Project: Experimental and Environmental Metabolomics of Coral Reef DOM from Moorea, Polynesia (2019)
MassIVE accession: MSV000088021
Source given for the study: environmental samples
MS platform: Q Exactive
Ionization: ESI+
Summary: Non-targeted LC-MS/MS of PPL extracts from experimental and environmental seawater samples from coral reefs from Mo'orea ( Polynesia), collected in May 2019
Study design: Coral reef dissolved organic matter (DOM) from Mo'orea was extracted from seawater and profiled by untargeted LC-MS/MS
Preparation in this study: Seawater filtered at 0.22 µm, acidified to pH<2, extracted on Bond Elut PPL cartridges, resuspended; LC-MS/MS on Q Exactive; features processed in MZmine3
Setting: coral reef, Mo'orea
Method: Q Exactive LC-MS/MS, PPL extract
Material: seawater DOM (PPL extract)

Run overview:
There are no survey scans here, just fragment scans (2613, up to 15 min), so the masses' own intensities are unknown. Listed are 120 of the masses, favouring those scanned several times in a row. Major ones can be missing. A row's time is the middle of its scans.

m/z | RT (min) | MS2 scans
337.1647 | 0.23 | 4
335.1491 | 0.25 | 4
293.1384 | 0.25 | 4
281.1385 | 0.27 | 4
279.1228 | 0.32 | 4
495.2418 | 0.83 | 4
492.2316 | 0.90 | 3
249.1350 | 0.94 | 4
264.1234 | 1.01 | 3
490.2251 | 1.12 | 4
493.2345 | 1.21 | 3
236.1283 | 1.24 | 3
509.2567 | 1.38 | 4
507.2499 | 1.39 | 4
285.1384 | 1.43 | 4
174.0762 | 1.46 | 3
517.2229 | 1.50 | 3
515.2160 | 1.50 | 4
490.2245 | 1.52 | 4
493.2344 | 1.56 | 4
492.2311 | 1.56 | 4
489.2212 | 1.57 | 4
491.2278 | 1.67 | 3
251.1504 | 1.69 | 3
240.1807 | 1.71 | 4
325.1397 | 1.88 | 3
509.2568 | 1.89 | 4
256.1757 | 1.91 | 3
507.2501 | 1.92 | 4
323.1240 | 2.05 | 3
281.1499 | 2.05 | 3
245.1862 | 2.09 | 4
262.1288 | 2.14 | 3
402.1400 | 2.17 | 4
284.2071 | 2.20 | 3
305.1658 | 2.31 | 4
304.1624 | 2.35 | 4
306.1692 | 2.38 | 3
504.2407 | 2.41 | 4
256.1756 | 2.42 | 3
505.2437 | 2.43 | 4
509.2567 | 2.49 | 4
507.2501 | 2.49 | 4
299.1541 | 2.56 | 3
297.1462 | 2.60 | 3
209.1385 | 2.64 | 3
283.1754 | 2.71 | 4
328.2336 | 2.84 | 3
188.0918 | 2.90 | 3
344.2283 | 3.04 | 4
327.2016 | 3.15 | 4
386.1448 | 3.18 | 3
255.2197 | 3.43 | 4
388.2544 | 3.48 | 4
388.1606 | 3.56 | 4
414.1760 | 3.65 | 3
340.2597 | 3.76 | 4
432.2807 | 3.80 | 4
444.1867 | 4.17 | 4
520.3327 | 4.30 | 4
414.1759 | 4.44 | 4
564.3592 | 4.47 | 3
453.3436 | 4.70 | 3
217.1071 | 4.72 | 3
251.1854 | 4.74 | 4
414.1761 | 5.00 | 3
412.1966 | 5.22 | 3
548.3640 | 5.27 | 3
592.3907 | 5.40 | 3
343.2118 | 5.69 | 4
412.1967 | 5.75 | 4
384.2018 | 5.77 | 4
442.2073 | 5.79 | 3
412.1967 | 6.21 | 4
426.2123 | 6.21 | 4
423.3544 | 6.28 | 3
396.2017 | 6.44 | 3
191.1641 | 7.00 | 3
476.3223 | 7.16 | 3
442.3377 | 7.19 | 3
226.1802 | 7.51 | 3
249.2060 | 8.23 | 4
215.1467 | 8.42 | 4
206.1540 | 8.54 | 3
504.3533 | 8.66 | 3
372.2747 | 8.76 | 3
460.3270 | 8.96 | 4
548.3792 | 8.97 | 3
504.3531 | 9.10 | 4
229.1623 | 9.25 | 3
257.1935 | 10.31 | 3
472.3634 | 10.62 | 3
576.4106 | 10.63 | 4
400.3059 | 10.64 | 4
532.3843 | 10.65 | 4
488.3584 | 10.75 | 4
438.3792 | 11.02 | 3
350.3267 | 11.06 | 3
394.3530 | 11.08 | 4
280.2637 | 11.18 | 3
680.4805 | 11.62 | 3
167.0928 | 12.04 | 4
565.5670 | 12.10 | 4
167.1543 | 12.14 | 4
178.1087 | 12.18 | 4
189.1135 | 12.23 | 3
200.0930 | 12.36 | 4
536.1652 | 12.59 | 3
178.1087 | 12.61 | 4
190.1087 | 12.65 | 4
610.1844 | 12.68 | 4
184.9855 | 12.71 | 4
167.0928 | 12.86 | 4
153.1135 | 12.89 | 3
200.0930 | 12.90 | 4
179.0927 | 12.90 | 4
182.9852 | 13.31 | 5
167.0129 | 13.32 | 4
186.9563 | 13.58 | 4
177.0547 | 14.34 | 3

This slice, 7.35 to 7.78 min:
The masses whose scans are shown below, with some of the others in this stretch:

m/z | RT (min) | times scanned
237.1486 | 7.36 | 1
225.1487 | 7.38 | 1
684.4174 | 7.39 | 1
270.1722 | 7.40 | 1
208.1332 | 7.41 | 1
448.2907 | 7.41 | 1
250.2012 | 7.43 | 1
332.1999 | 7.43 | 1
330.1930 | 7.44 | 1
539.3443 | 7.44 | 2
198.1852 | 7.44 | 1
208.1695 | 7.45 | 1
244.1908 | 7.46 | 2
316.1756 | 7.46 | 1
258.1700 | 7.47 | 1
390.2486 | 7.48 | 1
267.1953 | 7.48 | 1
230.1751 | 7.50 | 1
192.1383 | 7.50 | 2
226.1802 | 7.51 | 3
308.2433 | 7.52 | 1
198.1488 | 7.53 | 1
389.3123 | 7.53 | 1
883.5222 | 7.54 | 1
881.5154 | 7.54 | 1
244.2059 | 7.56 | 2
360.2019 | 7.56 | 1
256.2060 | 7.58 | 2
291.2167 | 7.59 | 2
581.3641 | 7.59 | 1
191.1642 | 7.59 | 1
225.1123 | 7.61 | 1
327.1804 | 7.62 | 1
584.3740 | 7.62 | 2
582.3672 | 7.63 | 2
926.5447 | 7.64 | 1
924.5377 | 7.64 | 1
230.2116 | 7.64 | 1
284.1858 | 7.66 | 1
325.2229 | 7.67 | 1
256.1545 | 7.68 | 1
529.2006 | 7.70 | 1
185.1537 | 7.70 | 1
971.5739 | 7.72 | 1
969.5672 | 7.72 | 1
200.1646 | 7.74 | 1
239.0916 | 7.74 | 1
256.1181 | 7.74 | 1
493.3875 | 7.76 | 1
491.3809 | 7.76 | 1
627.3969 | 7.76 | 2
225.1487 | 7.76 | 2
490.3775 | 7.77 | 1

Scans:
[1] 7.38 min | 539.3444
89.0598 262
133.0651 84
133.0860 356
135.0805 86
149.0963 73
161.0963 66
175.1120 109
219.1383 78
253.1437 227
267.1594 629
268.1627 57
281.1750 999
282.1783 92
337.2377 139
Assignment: Fragments with one fitting formula: 149.0963 C10H13O+, 135.0805 C9H11O+, 133.0860 C6H13O3+, 89.0598 C4H9O2+. Tentative formulas, best first: C27H47N4O7+, score 0.45.

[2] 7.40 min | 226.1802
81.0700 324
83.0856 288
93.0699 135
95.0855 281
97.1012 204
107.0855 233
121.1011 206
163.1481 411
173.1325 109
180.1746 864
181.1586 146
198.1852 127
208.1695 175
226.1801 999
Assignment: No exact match. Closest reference: Brassylic acid, O=C(O)CCCCCCCCCCCC(=O)O ([M+H-H2O]+ 227.1642), shifted by -0.9840 (+HN -O). That gives C13H24NO2+. Reads as O replaced by NH (such as acid to amide). Treat the relationship as a lead only.
Annotated peaks: 226.1801 C13H24NO2+ (precursor); 208.1695 C13H22NO+ (loss of H2O); 181.1586 C12H21O+ (loss of CH3NO); 180.1746 C12H22N+ (loss of CH2O2); 173.1325 C13H17+ (loss of 2 H2O + NH3); 163.1481 C12H19+ (loss of CH5NO2); 121.1011 C9H13+; 107.0855 C8H11+; 97.1012 C7H13+; 95.0855 C7H11+; 93.0699 C7H9+; 83.0856 C6H11+; 81.0700 C6H9+

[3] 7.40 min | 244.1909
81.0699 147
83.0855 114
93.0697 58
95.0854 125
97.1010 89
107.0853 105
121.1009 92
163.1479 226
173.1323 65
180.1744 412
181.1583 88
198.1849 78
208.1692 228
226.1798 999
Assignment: Likely formula C13H25NO3 ([M+H]+, ion C13H26NO3+). (p = 0.99). Class: Fatty Acyls.
Possible structures for C13H25NO3 [M+H]+ (probability): 13-amino-13-oxotridecanoic acid, NC(=O)CCCCCCCCCCCC(=O)O (in silico) 0.21; not listed 0.79
Annotated peaks: 226.1798 C13H24NO2+ (loss of H2O); 208.1692 C13H22NO+ (loss of 2 H2O); 198.1849 C12H24NO+ (loss of CH2O2); 181.1583 C12H21O+ (loss of CH5NO2); 180.1744 C12H22N+ (loss of CH2O2 + H2O); 173.1323 C13H17+; 163.1479 C12H19+; 121.1009 C9H13+; 107.0853 C8H11+; 97.1010 C7H13+; 95.0854 C7H11+; 93.0697 C7H9+; 83.0855 C6H11+; 81.0699 C6H9+

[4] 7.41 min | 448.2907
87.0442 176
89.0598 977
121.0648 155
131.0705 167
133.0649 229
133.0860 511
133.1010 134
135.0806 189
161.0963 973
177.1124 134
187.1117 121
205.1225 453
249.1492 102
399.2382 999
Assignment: Best ion formula, uncertain: C22H42NO8+. (p = 0.53).
Annotated peaks: 399.2382 C21H35O7+; 205.1225 C13H17O2+; 187.1117 C13H15O+; 177.1124 C8H17O4+; 161.0963 C11H13O+; 135.0806 C9H11O+; 133.1010 C10H13+; 133.0860 C6H13O3+; 133.0649 C9H9O+; 131.0705 C6H11O3+; 121.0648 C8H9O+; 89.0598 C4H9O2+; 87.0442 C4H7O2+

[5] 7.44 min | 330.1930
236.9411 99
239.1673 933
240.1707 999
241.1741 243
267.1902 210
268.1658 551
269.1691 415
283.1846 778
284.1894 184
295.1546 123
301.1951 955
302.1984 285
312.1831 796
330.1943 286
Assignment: Losses from the precursor: H2O to 312.1831.

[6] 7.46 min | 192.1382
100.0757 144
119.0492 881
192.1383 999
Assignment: DEET, CCN(CC)C(=O)c1cccc(C)c1; C12H17NO, [M+H]+. No standard was run. (p = 0.94). Class: Benzene and substituted derivatives.
Possible structures for C12H17NO [M+H]+ (probability): DEET, CCN(CC)C(=O)c1cccc(C)c1 0.94; not listed 0.06
Annotated peaks: 192.1383 C12H18NO+ (precursor); 119.0492 C8H7O+ (*C(=O)c1cccc(C)c1); 100.0757 C5H10NO+ (*C(=O)N(CC)CC)

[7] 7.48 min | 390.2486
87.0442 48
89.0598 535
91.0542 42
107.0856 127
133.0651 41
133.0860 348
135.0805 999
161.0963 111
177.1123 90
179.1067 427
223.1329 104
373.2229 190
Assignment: Likely formula C19H32O7 ([M+NH4]+, ion C19H36NO7+). (p = 0.93).
Possible structures for C19H32O7 [M+NH4]+ (probability): Cc1ccc(OCCOCCOCCOCCOCCOCCO)cc1 (in silico) 0.10; Cc1cccc(OCCOCCOCCOCCOCCOCCO)c1 (in silico) 0.03; not listed 0.87
Annotated peaks: 373.2229 C19H33O7+ (loss of NH3); 179.1067 C11H15O2+; 177.1123 C8H17O4+; 161.0963 C11H13O+; 135.0805 C9H11O+; 133.0860 C6H13O3+; 133.0651 C9H9O+; 107.0856 C8H11+; 91.0542 C7H7+; 89.0598 C4H9O2+; 87.0442 C4H7O2+

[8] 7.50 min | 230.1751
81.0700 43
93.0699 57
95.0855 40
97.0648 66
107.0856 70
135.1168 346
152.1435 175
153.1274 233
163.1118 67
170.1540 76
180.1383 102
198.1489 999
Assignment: Likely formula C12H23NO3 ([M+H]+, ion C12H24NO3+). (p = 1.00). Class: Fatty Acyls.
Annotated peaks: 198.1489 C11H20NO2+ (loss of CH4O); 180.1383 C11H18NO+; 170.1540 C10H20NO+ (loss of C2H4O2); 163.1118 C11H15O+; 153.1274 C10H17O+ (loss of C2H7NO2); 152.1435 C10H18N+ (loss of C2H6O3); 135.1168 C10H15+; 107.0856 C8H11+; 97.0648 C6H9O+; 95.0855 C7H11+; 93.0699 C7H9+; 81.0700 C6H9+

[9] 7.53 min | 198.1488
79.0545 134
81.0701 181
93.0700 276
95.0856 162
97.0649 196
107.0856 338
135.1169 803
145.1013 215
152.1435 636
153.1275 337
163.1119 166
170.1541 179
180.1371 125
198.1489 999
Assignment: Composition C11H20NO2+; not identified further. (p = 1.00).
Annotated peaks: 198.1489 C11H20NO2+ (precursor); 170.1541 C10H20NO+ (loss of CO); 163.1119 C11H15O+ (loss of H2O + NH3); 153.1275 C10H17O+ (loss of CH3NO); 152.1435 C10H18N+ (loss of CH2O2); 145.1013 C11H13+ (loss of 2 H2O + NH3); 135.1169 C10H15+ (loss of CH5NO2); 107.0856 C8H11+ (loss of C3H9NO2); 97.0649 C6H9O+; 95.0856 C7H11+; 93.0700 C7H9+; 81.0701 C6H9+; 79.0545 C6H7+

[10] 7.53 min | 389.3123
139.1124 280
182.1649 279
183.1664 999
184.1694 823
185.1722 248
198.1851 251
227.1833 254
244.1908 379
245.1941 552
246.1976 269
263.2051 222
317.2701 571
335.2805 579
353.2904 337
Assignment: Losses from the precursor: 2 H2O to 353.2904, 3 H2O to 335.2805. Fragments with one fitting formula: 139.1124 C9H15O+.

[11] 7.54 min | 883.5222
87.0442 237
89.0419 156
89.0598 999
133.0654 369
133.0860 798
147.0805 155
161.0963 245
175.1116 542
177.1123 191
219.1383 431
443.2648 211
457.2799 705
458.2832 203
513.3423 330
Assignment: Fragments with one fitting formula: 133.0860 C6H13O3+, 89.0598 C4H9O2+, 87.0442 C4H7O2+.

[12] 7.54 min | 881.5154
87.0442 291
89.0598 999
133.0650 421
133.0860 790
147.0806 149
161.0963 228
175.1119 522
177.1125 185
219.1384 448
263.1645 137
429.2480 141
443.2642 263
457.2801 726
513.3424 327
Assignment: Fragments with one fitting formula: 133.0860 C6H13O3+, 89.0598 C4H9O2+, 87.0442 C4H7O2+.

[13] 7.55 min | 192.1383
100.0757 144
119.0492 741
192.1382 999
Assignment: DEET, CCN(CC)C(=O)c1cccc(C)c1; C12H17NO, [M+H]+. No standard was run. (p = 0.94). Class: Benzene and substituted derivatives.
Possible structures for C12H17NO [M+H]+ (probability): DEET, CCN(CC)C(=O)c1cccc(C)c1 0.94; not listed 0.06
Annotated peaks: 192.1382 C12H18NO+ (precursor); 119.0492 C8H7O+ (*C(=O)c1cccc(C)c1); 100.0757 C5H10NO+ (*C(=O)N(CC)CC)

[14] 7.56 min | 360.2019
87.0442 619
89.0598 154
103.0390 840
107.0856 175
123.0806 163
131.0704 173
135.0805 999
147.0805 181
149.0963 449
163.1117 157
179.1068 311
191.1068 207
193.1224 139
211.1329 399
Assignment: Likely formula C17H26O7 ([M+NH4]+, ion C17H30NO7+). (p = 0.96).
Annotated peaks: 211.1329 C12H19O3+; 193.1224 C12H17O2+; 191.1068 C12H15O2+; 179.1068 C11H15O2+; 163.1117 C11H15O+; 149.0963 C10H13O+; 147.0805 C10H11O+; 135.0805 C9H11O+; 131.0704 C6H11O3+; 123.0806 C8H11O+; 107.0856 C8H11+; 103.0390 C4H7O3+; 89.0598 C4H9O2+; 87.0442 C4H7O2+

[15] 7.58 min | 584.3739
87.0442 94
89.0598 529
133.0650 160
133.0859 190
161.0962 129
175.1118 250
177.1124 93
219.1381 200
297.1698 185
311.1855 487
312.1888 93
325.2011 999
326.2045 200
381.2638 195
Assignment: Fragments with one fitting formula: 133.0859 C6H13O3+, 89.0598 C4H9O2+, 87.0442 C4H7O2+.

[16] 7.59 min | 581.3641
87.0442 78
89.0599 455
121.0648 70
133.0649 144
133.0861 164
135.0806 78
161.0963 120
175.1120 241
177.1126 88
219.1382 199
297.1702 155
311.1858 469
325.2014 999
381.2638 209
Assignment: Fragments with one fitting formula: 135.0806 C9H11O+, 133.0861 C6H13O3+, 121.0648 C8H9O+, 89.0599 C4H9O2+, 87.0442 C4H7O2+.

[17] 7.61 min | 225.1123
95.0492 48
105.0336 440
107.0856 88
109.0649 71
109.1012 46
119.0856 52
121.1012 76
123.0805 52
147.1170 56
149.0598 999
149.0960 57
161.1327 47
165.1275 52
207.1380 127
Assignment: Likely formula C12H16O4 ([M+H]+, ion C12H17O4+). (p = 0.94). Class: Benzene and substituted derivatives.
Possible structures for C12H16O4 [M+H]+ (probability): 2-(2-methoxyethoxy)ethyl benzoate, COCCOCCOC(=O)c1ccccc1 0.48; not listed 0.52
Annotated peaks: 149.0960 C10H13O+ (loss of C2H4O3); 149.0598 C9H9O2+ (loss of C3H8O2); 147.1170 C11H15+ (loss of CH2O4); 123.0805 C8H11O+; 121.1012 C9H13+; 119.0856 C9H11+; 109.1012 C8H13+; 109.0649 C7H9O+; 107.0856 C8H11+; 105.0336 C7H5O+; 95.0492 C6H7O+

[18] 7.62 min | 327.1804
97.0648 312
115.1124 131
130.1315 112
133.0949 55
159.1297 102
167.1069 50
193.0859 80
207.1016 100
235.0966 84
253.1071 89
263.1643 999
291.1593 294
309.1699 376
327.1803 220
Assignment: Composition C17H27O6+; not identified further. (p = 0.99).
Annotated peaks: 327.1803 C17H27O6+ (precursor); 309.1699 C17H25O5+ (loss of H2O); 291.1593 C17H23O4+ (loss of 2 H2O); 263.1643 C16H23O3+ (loss of CH2O2 + H2O); 253.1071 C13H17O5+ (loss of C4H10O); 207.1016 C12H15O3+; 193.0859 C11H13O3+; 167.1069 C10H15O2+; 115.1124 C7H15O+; 97.0648 C6H9O+

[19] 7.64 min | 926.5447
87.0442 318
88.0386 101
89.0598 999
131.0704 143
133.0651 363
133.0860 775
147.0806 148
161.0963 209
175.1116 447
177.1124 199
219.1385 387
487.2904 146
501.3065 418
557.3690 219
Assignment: Fragments with one fitting formula: 133.0860 C6H13O3+, 131.0704 C6H11O3+, 89.0598 C4H9O2+, 87.0442 C4H7O2+.

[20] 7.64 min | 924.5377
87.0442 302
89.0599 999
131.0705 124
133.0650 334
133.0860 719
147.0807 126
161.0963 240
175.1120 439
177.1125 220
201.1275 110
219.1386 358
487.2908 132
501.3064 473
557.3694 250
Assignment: Fragments with one fitting formula: 133.0860 C6H13O3+, 131.0705 C6H11O3+, 89.0599 C4H9O2+, 87.0442 C4H7O2+.

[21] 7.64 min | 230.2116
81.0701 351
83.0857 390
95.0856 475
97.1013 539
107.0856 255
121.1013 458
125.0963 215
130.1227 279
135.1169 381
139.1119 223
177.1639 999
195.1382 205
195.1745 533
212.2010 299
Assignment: Likely formula C13H27NO2 ([M+H]+, ion C13H28NO2+). (p = 0.79). Class: Fatty Acyls.
Possible structures for C13H27NO2 [M+H]+ (probability): NC(=O)CCCCCCCCCCCCO (in silico) 0.07; 13-amino-tridecanoic acid, NCCCCCCCCCCCCC(=O)O 0.05; 12-aminotridecanoic acid, CC(N)CCCCCCCCCCC(=O)O 0.05; not listed 0.83
Annotated peaks: 212.2010 C13H26NO+ (loss of H2O); 195.1745 C13H23O+ (loss of H2O + NH3); 177.1639 C13H21+ (loss of 2 H2O + NH3); 135.1169 C10H15+; 130.1227 C7H16NO+; 125.0963 C8H13O+; 121.1013 C9H13+; 107.0856 C8H11+; 97.1013 C7H13+; 95.0856 C7H11+; 83.0857 C6H11+; 81.0701 C6H9+

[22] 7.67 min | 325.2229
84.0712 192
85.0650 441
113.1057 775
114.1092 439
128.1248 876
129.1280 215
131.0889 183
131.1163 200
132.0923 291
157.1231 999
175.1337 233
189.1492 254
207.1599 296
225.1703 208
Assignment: Fragments with one fitting formula: 85.0650 C5H9O+.

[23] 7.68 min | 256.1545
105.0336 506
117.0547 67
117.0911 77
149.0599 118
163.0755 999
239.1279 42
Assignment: Composition C13H22NO4+; not identified further. (p = 1.00). Class: Benzene and substituted derivatives.
Annotated peaks: 239.1279 C13H19O4+ (loss of NH3); 163.0755 C10H11O2+; 117.0911 C6H13O2+; 117.0547 C5H9O3+; 105.0336 C7H5O+

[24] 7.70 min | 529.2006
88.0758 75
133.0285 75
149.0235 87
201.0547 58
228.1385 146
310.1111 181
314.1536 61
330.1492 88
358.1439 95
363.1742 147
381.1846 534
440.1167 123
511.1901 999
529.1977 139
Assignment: Best ion formula, uncertain: C27H33N2O7S+. (p = 0.51).
Possible structures for C27H32N2O7S [M+H]+ (probability): O=S(=O)([O-])c1cccc(C(=C2C=CC(=[N+](CCO)CCO)C=C2)c2ccc(N(CCO)CCO)cc2)c1 0.12; not listed 0.88
Annotated peaks: 529.1977 C27H33N2O7S+ (precursor); 511.1901 C27H31N2O6S+ (loss of H2O); 440.1167 C23H22NO6S+ (loss of C4H11NO); 381.1846 C19H29N2O4S+; 363.1742 C19H27N2O3S+; 358.1439 C23H20NO3+; 330.1492 C22H20NO2+; 314.1536 C22H20NO+; 310.1111 C15H20NO4S+; 228.1385 C15H18NO+; 149.0235 C8H5O3+; 133.0285 C8H5O2+; 88.0758 C4H10NO+

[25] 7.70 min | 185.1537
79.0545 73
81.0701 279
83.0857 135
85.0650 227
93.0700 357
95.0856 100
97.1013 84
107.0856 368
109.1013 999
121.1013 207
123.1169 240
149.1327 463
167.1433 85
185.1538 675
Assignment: Likely formula C11H20O2 ([M+H]+, ion C11H21O2+). (p = 0.91).
Annotated peaks: 185.1538 C11H21O2+ (precursor); 167.1433 C11H19O+ (loss of H2O); 149.1327 C11H17+ (loss of 2 H2O); 123.1169 C9H15+ (loss of C2H6O2); 121.1013 C9H13+; 109.1013 C8H13+ (loss of C3H8O2); 107.0856 C8H11+; 97.1013 C7H13+ (loss of C4H8O2); 95.0856 C7H11+ (loss of C4H10O2); 93.0700 C7H9+; 85.0650 C5H9O+; 83.0857 C6H11+; 81.0701 C6H9+; 79.0545 C6H7+

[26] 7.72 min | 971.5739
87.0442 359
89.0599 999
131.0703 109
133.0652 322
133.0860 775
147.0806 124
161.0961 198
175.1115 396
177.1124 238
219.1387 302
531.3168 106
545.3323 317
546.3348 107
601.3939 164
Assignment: Fragments with one fitting formula: 133.0860 C6H13O3+, 131.0703 C6H11O3+, 89.0599 C4H9O2+, 87.0442 C4H7O2+.

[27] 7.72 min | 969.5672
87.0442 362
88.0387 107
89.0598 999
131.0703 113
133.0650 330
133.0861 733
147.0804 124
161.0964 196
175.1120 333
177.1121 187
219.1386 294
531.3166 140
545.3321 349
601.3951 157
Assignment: Fragments with one fitting formula: 133.0861 C6H13O3+, 131.0703 C6H11O3+, 89.0598 C4H9O2+, 87.0442 C4H7O2+.

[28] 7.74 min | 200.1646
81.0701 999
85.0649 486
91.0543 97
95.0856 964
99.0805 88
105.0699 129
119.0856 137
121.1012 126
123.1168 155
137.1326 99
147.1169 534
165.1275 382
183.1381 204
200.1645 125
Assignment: Composition C11H22NO2+; not identified further. (p = 0.96).
Annotated peaks: 200.1645 C11H22NO2+ (precursor); 183.1381 C11H19O2+ (loss of NH3); 165.1275 C11H17O+ (loss of H2O + NH3); 147.1169 C11H15+ (loss of 2 H2O + NH3); 137.1326 C10H17+ (loss of CH5NO2); 123.1168 C9H15+ (loss of C2H7NO2); 121.1012 C9H13+; 119.0856 C9H11+; 105.0699 C8H9+; 99.0805 C6H11O+; 95.0856 C7H11+; 91.0543 C7H7+; 85.0649 C5H9O+; 81.0701 C6H9+

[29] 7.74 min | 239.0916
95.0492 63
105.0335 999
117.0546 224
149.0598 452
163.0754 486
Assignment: Likely formula C12H14O5 ([M+H]+, ion C12H15O5+). (p = 0.99). Class: Benzene and substituted derivatives.
Annotated peaks: 163.0754 C10H11O2+ (loss of C2H4O3); 149.0598 C9H9O2+ (loss of C3H6O3); 117.0546 C5H9O3+; 105.0335 C7H5O+; 95.0492 C6H7O+

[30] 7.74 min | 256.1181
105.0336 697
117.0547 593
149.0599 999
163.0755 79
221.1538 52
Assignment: Elutes with scan 29, and the two masses fit one molecule, C12H14O5, as [M+H]+ there and [M+NH4]+ here. That would make the ion C12H18NO5+.
Annotated peaks: 163.0755 C10H11O2+ (loss of C2H7NO3); 149.0599 C9H9O2+; 117.0547 C5H9O3+; 105.0336 C7H5O+

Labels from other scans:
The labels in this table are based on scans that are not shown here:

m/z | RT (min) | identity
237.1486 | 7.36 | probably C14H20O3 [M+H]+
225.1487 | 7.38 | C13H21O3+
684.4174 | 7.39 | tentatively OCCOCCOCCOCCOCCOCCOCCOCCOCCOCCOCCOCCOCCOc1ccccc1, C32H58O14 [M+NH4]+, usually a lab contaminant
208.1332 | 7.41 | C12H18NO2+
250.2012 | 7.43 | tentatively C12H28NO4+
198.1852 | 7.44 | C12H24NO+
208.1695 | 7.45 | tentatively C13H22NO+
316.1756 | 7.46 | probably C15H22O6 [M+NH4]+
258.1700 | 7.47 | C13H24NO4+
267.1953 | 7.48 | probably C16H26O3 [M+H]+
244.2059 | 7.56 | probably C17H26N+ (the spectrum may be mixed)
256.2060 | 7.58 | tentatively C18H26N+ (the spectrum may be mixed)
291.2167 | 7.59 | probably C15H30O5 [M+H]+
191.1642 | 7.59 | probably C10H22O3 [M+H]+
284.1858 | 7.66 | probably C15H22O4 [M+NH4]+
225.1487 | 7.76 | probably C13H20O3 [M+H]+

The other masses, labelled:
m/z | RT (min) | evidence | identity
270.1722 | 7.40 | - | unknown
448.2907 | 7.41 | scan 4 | tentatively C22H42NO8+
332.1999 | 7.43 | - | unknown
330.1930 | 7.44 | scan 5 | unknown
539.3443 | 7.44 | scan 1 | unknown
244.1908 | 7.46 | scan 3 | probably C13H25NO3 [M+H]+
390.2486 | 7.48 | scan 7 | probably C19H32O7 [M+NH4]+
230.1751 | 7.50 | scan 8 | probably C12H23NO3 [M+H]+
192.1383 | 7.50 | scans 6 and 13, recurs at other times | DEET, C12H17NO [M+H]+ (perhaps background, or a peak's tail)
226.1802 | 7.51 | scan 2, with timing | probably [M+H-H2O]+ of the molecule that gives 244.1908 (C13H25NO3)
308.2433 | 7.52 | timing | probably [M+NH4]+ of the molecule that gives 291.2167 (C15H30O5)
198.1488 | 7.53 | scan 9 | C11H20NO2+
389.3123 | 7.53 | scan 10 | unknown
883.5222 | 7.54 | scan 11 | unknown
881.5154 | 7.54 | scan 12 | unknown
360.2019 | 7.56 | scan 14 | probably C17H26O7 [M+NH4]+
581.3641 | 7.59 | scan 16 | unknown
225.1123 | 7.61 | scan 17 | probably C12H16O4 [M+H]+
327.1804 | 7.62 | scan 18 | C17H27O6+
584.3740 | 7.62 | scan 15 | unknown
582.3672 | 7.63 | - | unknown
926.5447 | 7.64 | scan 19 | unknown
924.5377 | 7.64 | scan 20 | unknown
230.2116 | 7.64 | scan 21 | probably C13H27NO2 [M+H]+
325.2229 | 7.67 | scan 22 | unknown
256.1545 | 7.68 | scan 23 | C13H22NO4+
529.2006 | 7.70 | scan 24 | tentatively C27H33N2O7S+
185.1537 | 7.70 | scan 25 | probably C11H20O2 [M+H]+
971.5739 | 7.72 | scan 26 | unknown
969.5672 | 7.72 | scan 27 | unknown
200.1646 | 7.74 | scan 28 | C11H22NO2+
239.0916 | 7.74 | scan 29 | probably C12H14O5 [M+H]+
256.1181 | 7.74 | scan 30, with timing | probably [M+NH4]+ of the molecule that gives 239.0916 (C12H14O5)
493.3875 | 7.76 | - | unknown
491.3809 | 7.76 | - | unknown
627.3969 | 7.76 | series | likely a PEG-type polymer or detergent, in a series with steps of C2H4O
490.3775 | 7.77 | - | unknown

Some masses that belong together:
- At 7.46 min, 2 masses probably come from one molecule, C13H25NO3: 244.1908 [M+H]+ and 226.1802 [M+H-H2O]+.
- At 7.59 min, 2 masses probably come from one molecule, C15H30O5: 291.2167 [M+H]+ and 308.2433 [M+NH4]+.
- At 7.74 min, 2 masses probably come from one molecule, C12H14O5: 239.0916 [M+H]+ and 256.1181 [M+NH4]+.